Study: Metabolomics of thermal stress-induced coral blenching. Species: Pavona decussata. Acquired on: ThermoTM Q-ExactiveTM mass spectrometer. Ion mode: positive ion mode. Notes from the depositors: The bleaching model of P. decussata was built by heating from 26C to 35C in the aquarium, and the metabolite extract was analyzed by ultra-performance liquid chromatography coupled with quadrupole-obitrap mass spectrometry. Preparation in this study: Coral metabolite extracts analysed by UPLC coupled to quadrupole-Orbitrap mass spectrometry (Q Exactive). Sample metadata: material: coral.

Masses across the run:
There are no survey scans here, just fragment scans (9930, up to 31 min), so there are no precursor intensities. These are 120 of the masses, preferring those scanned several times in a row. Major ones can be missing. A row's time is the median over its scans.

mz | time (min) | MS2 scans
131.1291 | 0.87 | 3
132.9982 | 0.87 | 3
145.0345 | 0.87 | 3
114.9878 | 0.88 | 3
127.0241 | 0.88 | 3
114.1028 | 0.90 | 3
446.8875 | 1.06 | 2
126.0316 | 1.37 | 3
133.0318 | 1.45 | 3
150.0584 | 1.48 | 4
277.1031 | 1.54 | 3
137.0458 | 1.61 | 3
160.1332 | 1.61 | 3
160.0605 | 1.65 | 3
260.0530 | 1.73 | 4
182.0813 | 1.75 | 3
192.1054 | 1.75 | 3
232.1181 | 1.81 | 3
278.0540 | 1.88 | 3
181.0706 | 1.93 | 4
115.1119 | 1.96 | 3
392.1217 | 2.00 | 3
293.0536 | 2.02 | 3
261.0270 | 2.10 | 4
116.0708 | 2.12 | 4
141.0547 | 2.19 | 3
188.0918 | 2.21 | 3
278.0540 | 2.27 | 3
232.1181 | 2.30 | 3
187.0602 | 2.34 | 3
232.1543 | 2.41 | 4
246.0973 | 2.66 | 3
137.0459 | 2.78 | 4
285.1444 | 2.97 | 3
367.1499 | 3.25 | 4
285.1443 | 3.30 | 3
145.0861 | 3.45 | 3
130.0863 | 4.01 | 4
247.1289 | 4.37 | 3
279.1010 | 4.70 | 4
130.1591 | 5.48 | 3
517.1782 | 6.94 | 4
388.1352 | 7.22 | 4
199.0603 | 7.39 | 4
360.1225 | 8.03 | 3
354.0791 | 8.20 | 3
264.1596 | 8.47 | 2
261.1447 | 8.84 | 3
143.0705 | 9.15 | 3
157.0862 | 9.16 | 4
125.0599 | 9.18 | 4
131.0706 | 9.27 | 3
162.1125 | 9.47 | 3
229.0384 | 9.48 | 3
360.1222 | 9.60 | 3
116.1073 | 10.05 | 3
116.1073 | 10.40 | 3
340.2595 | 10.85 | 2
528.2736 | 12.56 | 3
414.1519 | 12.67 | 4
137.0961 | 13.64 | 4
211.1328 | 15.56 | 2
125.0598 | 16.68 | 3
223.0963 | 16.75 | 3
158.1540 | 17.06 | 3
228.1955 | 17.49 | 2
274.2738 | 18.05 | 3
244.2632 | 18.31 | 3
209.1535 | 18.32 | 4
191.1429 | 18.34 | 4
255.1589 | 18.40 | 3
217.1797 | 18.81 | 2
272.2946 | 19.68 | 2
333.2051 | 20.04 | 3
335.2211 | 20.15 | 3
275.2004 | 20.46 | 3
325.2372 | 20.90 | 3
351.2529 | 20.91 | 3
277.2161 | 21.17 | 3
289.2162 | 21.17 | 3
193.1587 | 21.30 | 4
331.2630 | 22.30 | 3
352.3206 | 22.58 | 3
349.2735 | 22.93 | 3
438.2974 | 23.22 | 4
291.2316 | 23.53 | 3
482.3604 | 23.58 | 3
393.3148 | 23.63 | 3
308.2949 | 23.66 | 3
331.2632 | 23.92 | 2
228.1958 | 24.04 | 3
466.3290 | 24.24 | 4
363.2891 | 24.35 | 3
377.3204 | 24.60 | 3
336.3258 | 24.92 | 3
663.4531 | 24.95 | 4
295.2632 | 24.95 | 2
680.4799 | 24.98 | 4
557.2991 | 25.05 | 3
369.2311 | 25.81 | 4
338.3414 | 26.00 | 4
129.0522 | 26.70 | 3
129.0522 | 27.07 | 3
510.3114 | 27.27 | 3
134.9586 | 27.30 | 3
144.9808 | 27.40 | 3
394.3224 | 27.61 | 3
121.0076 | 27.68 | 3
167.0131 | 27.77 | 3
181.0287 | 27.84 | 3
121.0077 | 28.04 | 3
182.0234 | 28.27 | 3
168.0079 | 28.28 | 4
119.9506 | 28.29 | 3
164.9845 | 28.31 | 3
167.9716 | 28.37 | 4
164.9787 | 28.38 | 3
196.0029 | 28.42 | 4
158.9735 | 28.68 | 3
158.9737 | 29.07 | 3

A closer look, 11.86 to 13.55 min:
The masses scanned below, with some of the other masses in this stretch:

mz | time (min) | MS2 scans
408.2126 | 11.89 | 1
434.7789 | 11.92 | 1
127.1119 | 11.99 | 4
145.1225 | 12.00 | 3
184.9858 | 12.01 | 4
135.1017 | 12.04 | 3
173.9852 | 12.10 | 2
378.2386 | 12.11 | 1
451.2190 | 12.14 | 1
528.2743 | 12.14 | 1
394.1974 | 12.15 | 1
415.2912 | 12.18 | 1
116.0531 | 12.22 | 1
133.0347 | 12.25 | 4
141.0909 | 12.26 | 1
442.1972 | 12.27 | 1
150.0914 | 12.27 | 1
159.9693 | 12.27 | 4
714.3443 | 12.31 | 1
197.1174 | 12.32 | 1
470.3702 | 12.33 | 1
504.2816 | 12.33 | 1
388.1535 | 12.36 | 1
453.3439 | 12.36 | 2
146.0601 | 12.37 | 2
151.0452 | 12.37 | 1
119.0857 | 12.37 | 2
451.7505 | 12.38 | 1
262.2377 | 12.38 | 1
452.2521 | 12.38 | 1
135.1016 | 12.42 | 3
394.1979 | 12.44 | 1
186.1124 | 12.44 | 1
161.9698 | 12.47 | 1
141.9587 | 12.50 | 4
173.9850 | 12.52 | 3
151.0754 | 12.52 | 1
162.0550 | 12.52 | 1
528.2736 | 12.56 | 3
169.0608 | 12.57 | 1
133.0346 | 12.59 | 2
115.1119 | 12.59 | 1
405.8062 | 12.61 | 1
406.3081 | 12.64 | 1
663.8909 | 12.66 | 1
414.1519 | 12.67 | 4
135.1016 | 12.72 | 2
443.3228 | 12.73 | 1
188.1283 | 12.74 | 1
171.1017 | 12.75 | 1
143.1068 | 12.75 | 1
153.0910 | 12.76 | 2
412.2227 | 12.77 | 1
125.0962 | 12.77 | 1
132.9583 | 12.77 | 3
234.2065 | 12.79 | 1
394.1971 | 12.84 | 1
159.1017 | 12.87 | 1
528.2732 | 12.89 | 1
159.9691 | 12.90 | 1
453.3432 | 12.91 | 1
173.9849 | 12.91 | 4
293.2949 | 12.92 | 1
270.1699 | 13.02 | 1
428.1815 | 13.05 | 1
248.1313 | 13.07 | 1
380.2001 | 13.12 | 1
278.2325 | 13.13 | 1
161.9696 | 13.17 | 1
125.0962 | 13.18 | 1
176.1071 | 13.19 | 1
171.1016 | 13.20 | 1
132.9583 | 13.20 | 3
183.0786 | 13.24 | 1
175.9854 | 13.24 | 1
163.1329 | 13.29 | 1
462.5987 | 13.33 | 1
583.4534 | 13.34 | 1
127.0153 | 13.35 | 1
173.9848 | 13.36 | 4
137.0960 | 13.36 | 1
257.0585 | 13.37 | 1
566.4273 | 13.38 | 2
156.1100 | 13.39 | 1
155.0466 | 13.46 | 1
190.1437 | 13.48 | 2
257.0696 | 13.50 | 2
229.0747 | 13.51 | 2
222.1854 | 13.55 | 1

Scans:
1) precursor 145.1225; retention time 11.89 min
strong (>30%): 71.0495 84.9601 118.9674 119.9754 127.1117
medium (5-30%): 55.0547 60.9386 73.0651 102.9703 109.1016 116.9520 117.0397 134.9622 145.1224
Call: Likely formula C8H16O2 ([M+H]+, ion C8H17O2+). Some main peaks are unassigned, so the spectrum may be mixed.

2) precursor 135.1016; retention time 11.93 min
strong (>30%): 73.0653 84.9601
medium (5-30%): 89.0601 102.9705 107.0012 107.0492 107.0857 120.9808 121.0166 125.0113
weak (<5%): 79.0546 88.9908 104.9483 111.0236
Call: The ion is C6H15O3+. Some main peaks are unassigned, so the spectrum may be mixed.

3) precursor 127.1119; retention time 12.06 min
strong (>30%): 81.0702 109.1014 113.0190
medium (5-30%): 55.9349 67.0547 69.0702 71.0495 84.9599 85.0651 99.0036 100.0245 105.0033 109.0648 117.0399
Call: Likely formula C8H14O ([M+H]+, ion C8H15O+). Some main peaks are unassigned, so the spectrum may be mixed.

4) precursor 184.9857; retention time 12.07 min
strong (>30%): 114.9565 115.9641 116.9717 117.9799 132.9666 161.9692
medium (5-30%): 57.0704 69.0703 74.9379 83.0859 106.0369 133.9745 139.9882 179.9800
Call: Likely inorganic or metal-containing ion.

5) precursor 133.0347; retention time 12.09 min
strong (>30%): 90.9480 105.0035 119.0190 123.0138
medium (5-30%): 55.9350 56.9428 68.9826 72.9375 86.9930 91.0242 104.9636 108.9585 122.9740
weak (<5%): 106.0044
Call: Likely magnesium adduct ion: MgC3H9O4+.

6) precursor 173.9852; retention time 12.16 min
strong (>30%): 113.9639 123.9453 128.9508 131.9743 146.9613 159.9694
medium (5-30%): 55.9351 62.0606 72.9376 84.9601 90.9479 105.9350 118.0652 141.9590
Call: Likely inorganic or metal-containing ion.

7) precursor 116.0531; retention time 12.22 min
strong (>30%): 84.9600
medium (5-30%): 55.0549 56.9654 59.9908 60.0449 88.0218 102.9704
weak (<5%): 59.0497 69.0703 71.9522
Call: Precursor loses C2H4 to 88.0218, C4H8 to 59.9908. Fragments with one fitting formula: 55.0549 C4H7+.

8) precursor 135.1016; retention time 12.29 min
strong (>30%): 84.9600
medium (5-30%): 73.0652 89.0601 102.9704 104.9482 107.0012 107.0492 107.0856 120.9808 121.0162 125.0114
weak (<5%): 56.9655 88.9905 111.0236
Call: The ion is C6H15O3+. Some main peaks are unassigned, so the spectrum may be mixed.

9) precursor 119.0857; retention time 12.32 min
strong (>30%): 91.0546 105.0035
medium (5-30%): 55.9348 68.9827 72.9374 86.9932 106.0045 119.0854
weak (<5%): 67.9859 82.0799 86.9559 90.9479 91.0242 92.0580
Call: Precursor loses C2H4 to 91.0546. Fragments with one fitting formula: 91.0546 C7H7+. Commonly read as 91.0546 (benzyl or tropylium), though other structures fit.

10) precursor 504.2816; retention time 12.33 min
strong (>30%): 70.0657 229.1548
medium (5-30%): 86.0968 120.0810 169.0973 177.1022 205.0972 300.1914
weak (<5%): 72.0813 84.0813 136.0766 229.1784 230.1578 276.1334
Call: Ion formula probably C25H38N5O6+.
Ranked candidates for C25H37N5O6 [M+H]+: CCC(C)C(NC(=O)C1CCCN1C(=O)C(Cc1ccccc1)NC(=O)C(N)CCC(N)=O)C(=O)O (in silico) 0.05; CCC(C)C(NC(=O)C1CCCN1C(=O)C(CCC(N)=O)NC(=O)C(N)Cc1ccccc1)C(=O)O (in silico) 0.04; CC(C)CC(NC(=O)C1CCCN1C(=O)C(Cc1ccccc1)NC(=O)C(N)CCC(N)=O)C(=O)O (in silico) 0.03; none of these 0.88
Fragment ions: 300.1914 = C14H26N3O4+; 229.1548 = C11H21N2O3+; 205.0972 = C11H13N2O2+; 177.1022 = C10H13N2O+; 169.0973 = C8H13N2O2+; 120.0810 = C8H10N+; 86.0968 = C5H12N+; 72.0813 = C4H10N+; 70.0657 = C4H8N+

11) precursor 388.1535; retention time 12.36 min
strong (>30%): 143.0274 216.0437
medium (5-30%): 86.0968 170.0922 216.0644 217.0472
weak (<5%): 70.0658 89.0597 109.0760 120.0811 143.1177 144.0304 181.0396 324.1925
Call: Tentative formulas, best first: C16H26N3O6S+, score 0.48. Fragments with one fitting formula: 170.0922 C7H12N3O2+, 86.0968 C5H12N+.

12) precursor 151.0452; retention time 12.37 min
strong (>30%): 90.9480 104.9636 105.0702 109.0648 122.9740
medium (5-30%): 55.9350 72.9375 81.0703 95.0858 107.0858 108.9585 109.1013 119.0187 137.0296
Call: Precursor loses CH4O to 119.0187. Fragments with one fitting formula: 105.0702 C8H9+.

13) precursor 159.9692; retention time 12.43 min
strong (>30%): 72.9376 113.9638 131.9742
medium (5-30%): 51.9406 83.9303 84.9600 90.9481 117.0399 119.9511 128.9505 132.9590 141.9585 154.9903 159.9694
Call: Likely inorganic or metal-containing ion.

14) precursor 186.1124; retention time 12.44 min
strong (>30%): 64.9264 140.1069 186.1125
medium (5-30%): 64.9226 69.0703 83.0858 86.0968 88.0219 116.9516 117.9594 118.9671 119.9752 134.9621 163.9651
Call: Ion formula probably C9H16NO3+. This spectrum alone may not be enough to confirm it.
Fragment ions: 186.1125 = precursor; 140.1069 = C8H14NO+; 86.0968 = C5H12N+; 83.0858 = C6H11+; 69.0703 = C5H9+

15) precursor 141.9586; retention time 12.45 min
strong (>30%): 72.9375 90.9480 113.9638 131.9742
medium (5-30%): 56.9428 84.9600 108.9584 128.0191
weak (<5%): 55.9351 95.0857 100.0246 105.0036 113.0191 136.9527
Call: Likely iron adduct ion: FeC3H4NO2+.

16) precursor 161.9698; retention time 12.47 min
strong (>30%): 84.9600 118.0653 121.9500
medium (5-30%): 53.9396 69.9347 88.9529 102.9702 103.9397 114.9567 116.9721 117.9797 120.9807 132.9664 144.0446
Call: Likely inorganic or metal-containing ion.

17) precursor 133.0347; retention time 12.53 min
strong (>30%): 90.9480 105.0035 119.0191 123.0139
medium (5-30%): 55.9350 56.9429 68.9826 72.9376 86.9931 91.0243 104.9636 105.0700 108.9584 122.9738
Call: Likely magnesium adduct ion: MgC3H9O4+.

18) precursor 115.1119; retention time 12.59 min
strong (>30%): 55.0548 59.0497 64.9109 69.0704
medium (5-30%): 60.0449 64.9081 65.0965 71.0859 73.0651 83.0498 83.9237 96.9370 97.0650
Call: Ion formula probably C7H15O+. This spectrum alone may not be enough to confirm it.
Ranked candidates for C7H14O [M+H]+: 3-Methylhexanal, CCCC(C)CC=O 0.11; 4-methyl-2-hexanone, CCC(C)CC(C)=O 0.06; Heptanal, CCCCCCC=O 0.05; 5-Methyl-2-hexanone, CC(=O)CCC(C)C 0.04; heptan-2-one, CCCCCC(C)=O 0.04; none of these 0.70
Fragment ions: 73.0651 = C4H9O+; 71.0859 = C5H11+; 69.0704 = C5H9+; 59.0497 = C3H7O+; 55.0548 = C4H7+

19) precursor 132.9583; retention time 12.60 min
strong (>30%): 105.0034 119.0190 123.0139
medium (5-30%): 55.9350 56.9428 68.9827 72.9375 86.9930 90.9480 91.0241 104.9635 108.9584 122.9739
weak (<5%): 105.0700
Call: Precursor loses CO to 104.9635, C2H2O to 90.9480, C2H4O2 to 72.9375.

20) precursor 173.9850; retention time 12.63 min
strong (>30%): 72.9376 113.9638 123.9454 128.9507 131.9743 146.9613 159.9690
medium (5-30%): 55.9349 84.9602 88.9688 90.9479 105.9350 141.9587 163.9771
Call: Likely inorganic or metal-containing ion.

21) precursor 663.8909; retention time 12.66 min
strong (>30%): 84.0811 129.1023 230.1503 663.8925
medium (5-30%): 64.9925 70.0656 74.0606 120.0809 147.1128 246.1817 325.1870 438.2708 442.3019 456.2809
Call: Fragments with one fitting formula: 147.1128 C6H15N2O2+, 129.1023 C6H13N2O+, 120.0809 C8H10N+, 84.0811 C5H10N+, 74.0606 C3H8NO+, 70.0656 C4H8N+. Commonly read as 120.0809 (phenylalanine immonium), 84.0811 (lysine or pipecolate immonium), 70.0656 (proline immonium), though other structures fit.

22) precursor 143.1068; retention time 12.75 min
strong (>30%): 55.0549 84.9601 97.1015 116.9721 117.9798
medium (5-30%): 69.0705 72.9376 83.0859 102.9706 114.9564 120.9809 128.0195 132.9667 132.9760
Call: Likely formula C8H14O2 ([M+H]+, ion C8H15O2+). Some main peaks are unassigned, so the spectrum may be mixed.

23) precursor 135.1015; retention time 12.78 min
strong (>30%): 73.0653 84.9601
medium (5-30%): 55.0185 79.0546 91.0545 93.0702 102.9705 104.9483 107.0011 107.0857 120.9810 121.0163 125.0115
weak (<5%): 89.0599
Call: The ion is C6H15O3+. Some main peaks are unassigned, so the spectrum may be mixed.

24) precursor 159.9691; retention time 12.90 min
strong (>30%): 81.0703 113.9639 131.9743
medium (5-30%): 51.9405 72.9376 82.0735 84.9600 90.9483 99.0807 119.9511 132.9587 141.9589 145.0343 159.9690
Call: Likely iron adduct ion: FeC3H6NO3+.

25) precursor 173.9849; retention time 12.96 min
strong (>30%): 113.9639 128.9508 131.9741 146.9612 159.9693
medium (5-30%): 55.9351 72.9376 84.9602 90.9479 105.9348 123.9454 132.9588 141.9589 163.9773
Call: Likely inorganic or metal-containing ion.

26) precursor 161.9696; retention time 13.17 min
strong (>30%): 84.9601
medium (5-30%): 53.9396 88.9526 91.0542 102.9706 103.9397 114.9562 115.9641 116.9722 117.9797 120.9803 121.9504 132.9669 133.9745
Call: Likely inorganic or metal-containing ion.

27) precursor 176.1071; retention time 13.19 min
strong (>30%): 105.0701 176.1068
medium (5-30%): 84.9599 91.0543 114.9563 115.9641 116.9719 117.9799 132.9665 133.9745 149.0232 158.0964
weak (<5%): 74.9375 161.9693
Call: Likely formula C11H13NO ([M+H]+, ion C11H14NO+).
Fragment ions: 176.1068 = precursor; 158.0964 = C11H12N+; 105.0701 = C8H9+; 91.0543 = C7H7+

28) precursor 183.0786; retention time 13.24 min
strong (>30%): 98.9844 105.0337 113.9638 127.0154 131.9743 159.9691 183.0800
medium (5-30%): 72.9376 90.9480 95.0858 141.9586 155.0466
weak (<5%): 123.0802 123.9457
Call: The ion is C6H16O4P+. A better scan would help confirm this. Some main peaks are unassigned, so the spectrum may be mixed.

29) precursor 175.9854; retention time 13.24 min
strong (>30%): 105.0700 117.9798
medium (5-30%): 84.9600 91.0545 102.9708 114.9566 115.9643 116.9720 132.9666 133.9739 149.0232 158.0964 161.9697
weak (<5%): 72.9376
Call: Precursor loses C2H4O2 to 115.9643.

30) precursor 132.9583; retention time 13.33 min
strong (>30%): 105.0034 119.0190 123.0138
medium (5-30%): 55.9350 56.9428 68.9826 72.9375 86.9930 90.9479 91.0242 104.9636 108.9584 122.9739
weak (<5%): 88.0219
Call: Precursor loses CO to 104.9636, C2H2O to 90.9479, C2H4O2 to 72.9375.

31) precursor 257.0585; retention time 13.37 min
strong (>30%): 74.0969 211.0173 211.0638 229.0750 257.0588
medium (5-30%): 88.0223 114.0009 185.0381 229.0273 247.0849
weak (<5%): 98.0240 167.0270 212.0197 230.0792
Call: Precursor loses C2H6O to 211.0173.

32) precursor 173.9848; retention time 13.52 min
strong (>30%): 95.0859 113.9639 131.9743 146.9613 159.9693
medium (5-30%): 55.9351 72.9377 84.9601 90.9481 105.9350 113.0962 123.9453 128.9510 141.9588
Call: Likely inorganic or metal-containing ion.

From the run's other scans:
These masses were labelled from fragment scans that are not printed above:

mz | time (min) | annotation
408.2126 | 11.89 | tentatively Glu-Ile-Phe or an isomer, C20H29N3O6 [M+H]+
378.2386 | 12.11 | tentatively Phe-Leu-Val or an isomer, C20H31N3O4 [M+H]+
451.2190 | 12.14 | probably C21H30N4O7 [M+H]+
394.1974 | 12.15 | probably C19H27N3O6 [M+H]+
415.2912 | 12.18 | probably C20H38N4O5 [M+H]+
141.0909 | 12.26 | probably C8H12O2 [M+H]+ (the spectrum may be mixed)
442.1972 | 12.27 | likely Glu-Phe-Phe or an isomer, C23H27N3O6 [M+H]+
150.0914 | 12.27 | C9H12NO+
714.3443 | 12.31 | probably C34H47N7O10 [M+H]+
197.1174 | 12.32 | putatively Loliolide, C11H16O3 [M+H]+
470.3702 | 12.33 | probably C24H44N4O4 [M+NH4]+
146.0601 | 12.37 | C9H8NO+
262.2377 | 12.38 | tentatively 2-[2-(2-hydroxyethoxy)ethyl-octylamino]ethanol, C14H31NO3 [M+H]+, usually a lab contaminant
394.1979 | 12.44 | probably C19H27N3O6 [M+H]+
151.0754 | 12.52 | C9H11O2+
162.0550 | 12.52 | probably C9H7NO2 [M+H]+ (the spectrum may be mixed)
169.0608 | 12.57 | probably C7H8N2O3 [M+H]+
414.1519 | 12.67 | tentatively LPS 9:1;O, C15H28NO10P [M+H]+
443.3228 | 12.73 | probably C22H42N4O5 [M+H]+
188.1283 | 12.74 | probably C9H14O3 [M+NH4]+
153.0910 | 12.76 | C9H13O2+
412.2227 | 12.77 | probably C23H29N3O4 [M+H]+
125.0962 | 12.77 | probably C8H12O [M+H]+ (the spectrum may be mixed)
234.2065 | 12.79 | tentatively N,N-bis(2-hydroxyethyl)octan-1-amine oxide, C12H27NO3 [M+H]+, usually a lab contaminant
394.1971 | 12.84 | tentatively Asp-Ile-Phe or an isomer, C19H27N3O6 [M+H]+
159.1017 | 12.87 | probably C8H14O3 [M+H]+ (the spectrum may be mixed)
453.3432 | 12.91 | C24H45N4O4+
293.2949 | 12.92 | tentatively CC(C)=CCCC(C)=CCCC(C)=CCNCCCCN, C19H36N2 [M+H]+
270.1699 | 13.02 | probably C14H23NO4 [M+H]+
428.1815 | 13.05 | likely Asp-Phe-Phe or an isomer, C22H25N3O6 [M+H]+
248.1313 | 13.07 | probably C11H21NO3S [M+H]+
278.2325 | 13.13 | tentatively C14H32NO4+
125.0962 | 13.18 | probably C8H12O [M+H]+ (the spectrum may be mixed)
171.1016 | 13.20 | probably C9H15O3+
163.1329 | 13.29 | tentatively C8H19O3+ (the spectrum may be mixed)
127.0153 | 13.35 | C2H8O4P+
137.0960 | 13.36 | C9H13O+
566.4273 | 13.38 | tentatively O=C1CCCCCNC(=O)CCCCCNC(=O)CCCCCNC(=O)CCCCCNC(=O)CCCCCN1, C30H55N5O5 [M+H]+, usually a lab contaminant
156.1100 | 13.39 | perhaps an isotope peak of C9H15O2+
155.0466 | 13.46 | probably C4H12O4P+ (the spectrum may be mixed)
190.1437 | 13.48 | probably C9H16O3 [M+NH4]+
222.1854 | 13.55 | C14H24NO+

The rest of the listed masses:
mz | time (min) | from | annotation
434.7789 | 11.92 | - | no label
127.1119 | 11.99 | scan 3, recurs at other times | probably C8H14O [M+H]+ (the spectrum may be mixed) (perhaps background, or a peak's tail)
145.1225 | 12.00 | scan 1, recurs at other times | probably C8H16O2 [M+H]+ (the spectrum may be mixed) (perhaps background, or a peak's tail)
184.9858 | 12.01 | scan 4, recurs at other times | probably an inorganic or metal-containing ion (perhaps background, or a peak's tail)
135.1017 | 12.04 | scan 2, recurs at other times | probably C6H15O3+ (the spectrum may be mixed) (perhaps background, or a peak's tail)
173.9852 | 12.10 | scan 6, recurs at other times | probably an inorganic or metal-containing ion (perhaps background, or a peak's tail)
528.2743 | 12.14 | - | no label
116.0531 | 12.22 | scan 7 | no label
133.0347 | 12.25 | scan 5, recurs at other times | probably a magnesium adduct ion (perhaps background, or a peak's tail)
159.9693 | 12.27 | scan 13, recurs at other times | probably an inorganic or metal-containing ion (perhaps background, or a peak's tail)
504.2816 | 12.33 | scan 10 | tentatively C25H38N5O6+
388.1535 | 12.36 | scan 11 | no label
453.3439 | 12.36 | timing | probably [M+H]+ of the molecule that gives 470.3702 (C24H44N4O4)
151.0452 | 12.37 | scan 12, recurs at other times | no label (perhaps background, or a peak's tail)
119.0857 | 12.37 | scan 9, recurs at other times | no label (perhaps background, or a peak's tail)
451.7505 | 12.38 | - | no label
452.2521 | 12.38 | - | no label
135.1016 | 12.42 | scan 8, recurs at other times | probably C6H15O3+ (the spectrum may be mixed) (perhaps background, or a peak's tail)
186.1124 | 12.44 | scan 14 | tentatively C9H16NO3+
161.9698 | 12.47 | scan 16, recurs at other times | probably an inorganic or metal-containing ion (perhaps background, or a peak's tail)
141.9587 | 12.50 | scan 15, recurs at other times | probably an iron adduct ion (perhaps background, or a peak's tail)
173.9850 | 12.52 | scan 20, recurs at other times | probably an inorganic or metal-containing ion (perhaps background, or a peak's tail)
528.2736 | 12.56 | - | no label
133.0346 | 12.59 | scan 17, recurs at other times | probably a magnesium adduct ion (perhaps background, or a peak's tail)
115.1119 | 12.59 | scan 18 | tentatively C7H15O+
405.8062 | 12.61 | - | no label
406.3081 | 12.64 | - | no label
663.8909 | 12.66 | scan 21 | no label
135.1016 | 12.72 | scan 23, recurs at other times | probably C6H15O3+ (the spectrum may be mixed) (perhaps background, or a peak's tail)
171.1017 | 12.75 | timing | probably [M+H]+ of the molecule that gives 188.1283 (C9H14O3)
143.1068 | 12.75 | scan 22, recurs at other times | probably C8H14O2 [M+H]+ (the spectrum may be mixed) (perhaps background, or a peak's tail)
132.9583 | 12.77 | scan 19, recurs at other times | no label (perhaps background, or a peak's tail)
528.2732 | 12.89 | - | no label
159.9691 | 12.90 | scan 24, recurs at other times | probably an iron adduct ion (perhaps background, or a peak's tail)
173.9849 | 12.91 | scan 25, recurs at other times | probably an inorganic or metal-containing ion (perhaps background, or a peak's tail)
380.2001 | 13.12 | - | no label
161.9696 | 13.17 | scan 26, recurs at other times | probably an inorganic or metal-containing ion (perhaps background, or a peak's tail)
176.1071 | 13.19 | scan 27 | probably C11H13NO [M+H]+
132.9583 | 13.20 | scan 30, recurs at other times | no label (perhaps background, or a peak's tail)
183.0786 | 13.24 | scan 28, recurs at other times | probably C6H16O4P+ (the spectrum may be mixed) (perhaps background, or a peak's tail)
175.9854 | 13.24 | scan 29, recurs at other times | no label (perhaps background, or a peak's tail)
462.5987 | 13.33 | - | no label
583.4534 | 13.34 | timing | probably [M+NH4]+ of the molecule that gives 566.4273 (C30H55N5O5), usually a lab contaminant
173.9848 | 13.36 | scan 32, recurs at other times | probably an inorganic or metal-containing ion (perhaps background, or a peak's tail)
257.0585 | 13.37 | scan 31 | no label
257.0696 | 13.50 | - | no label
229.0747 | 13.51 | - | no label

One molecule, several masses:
- At 12.33 min, 2 masses probably come from one molecule, C24H44N4O4: 470.3702 [M+NH4]+ and 453.3439 [M+H]+.
- At 12.74 min, 2 masses probably come from one molecule, C9H14O3: 188.1283 [M+NH4]+ and 171.1017 [M+H]+.
- At 13.38 min, 2 masses probably come from one molecule, tentatively O=C1CCCCCNC(=O)CCCCCNC(=O)CCCCCNC(=O)CCCCCNC(=O)CCCCCN1 (C30H55N5O5), usually a lab contaminant: 566.4273 [M+H]+ and 583.4534 [M+NH4]+.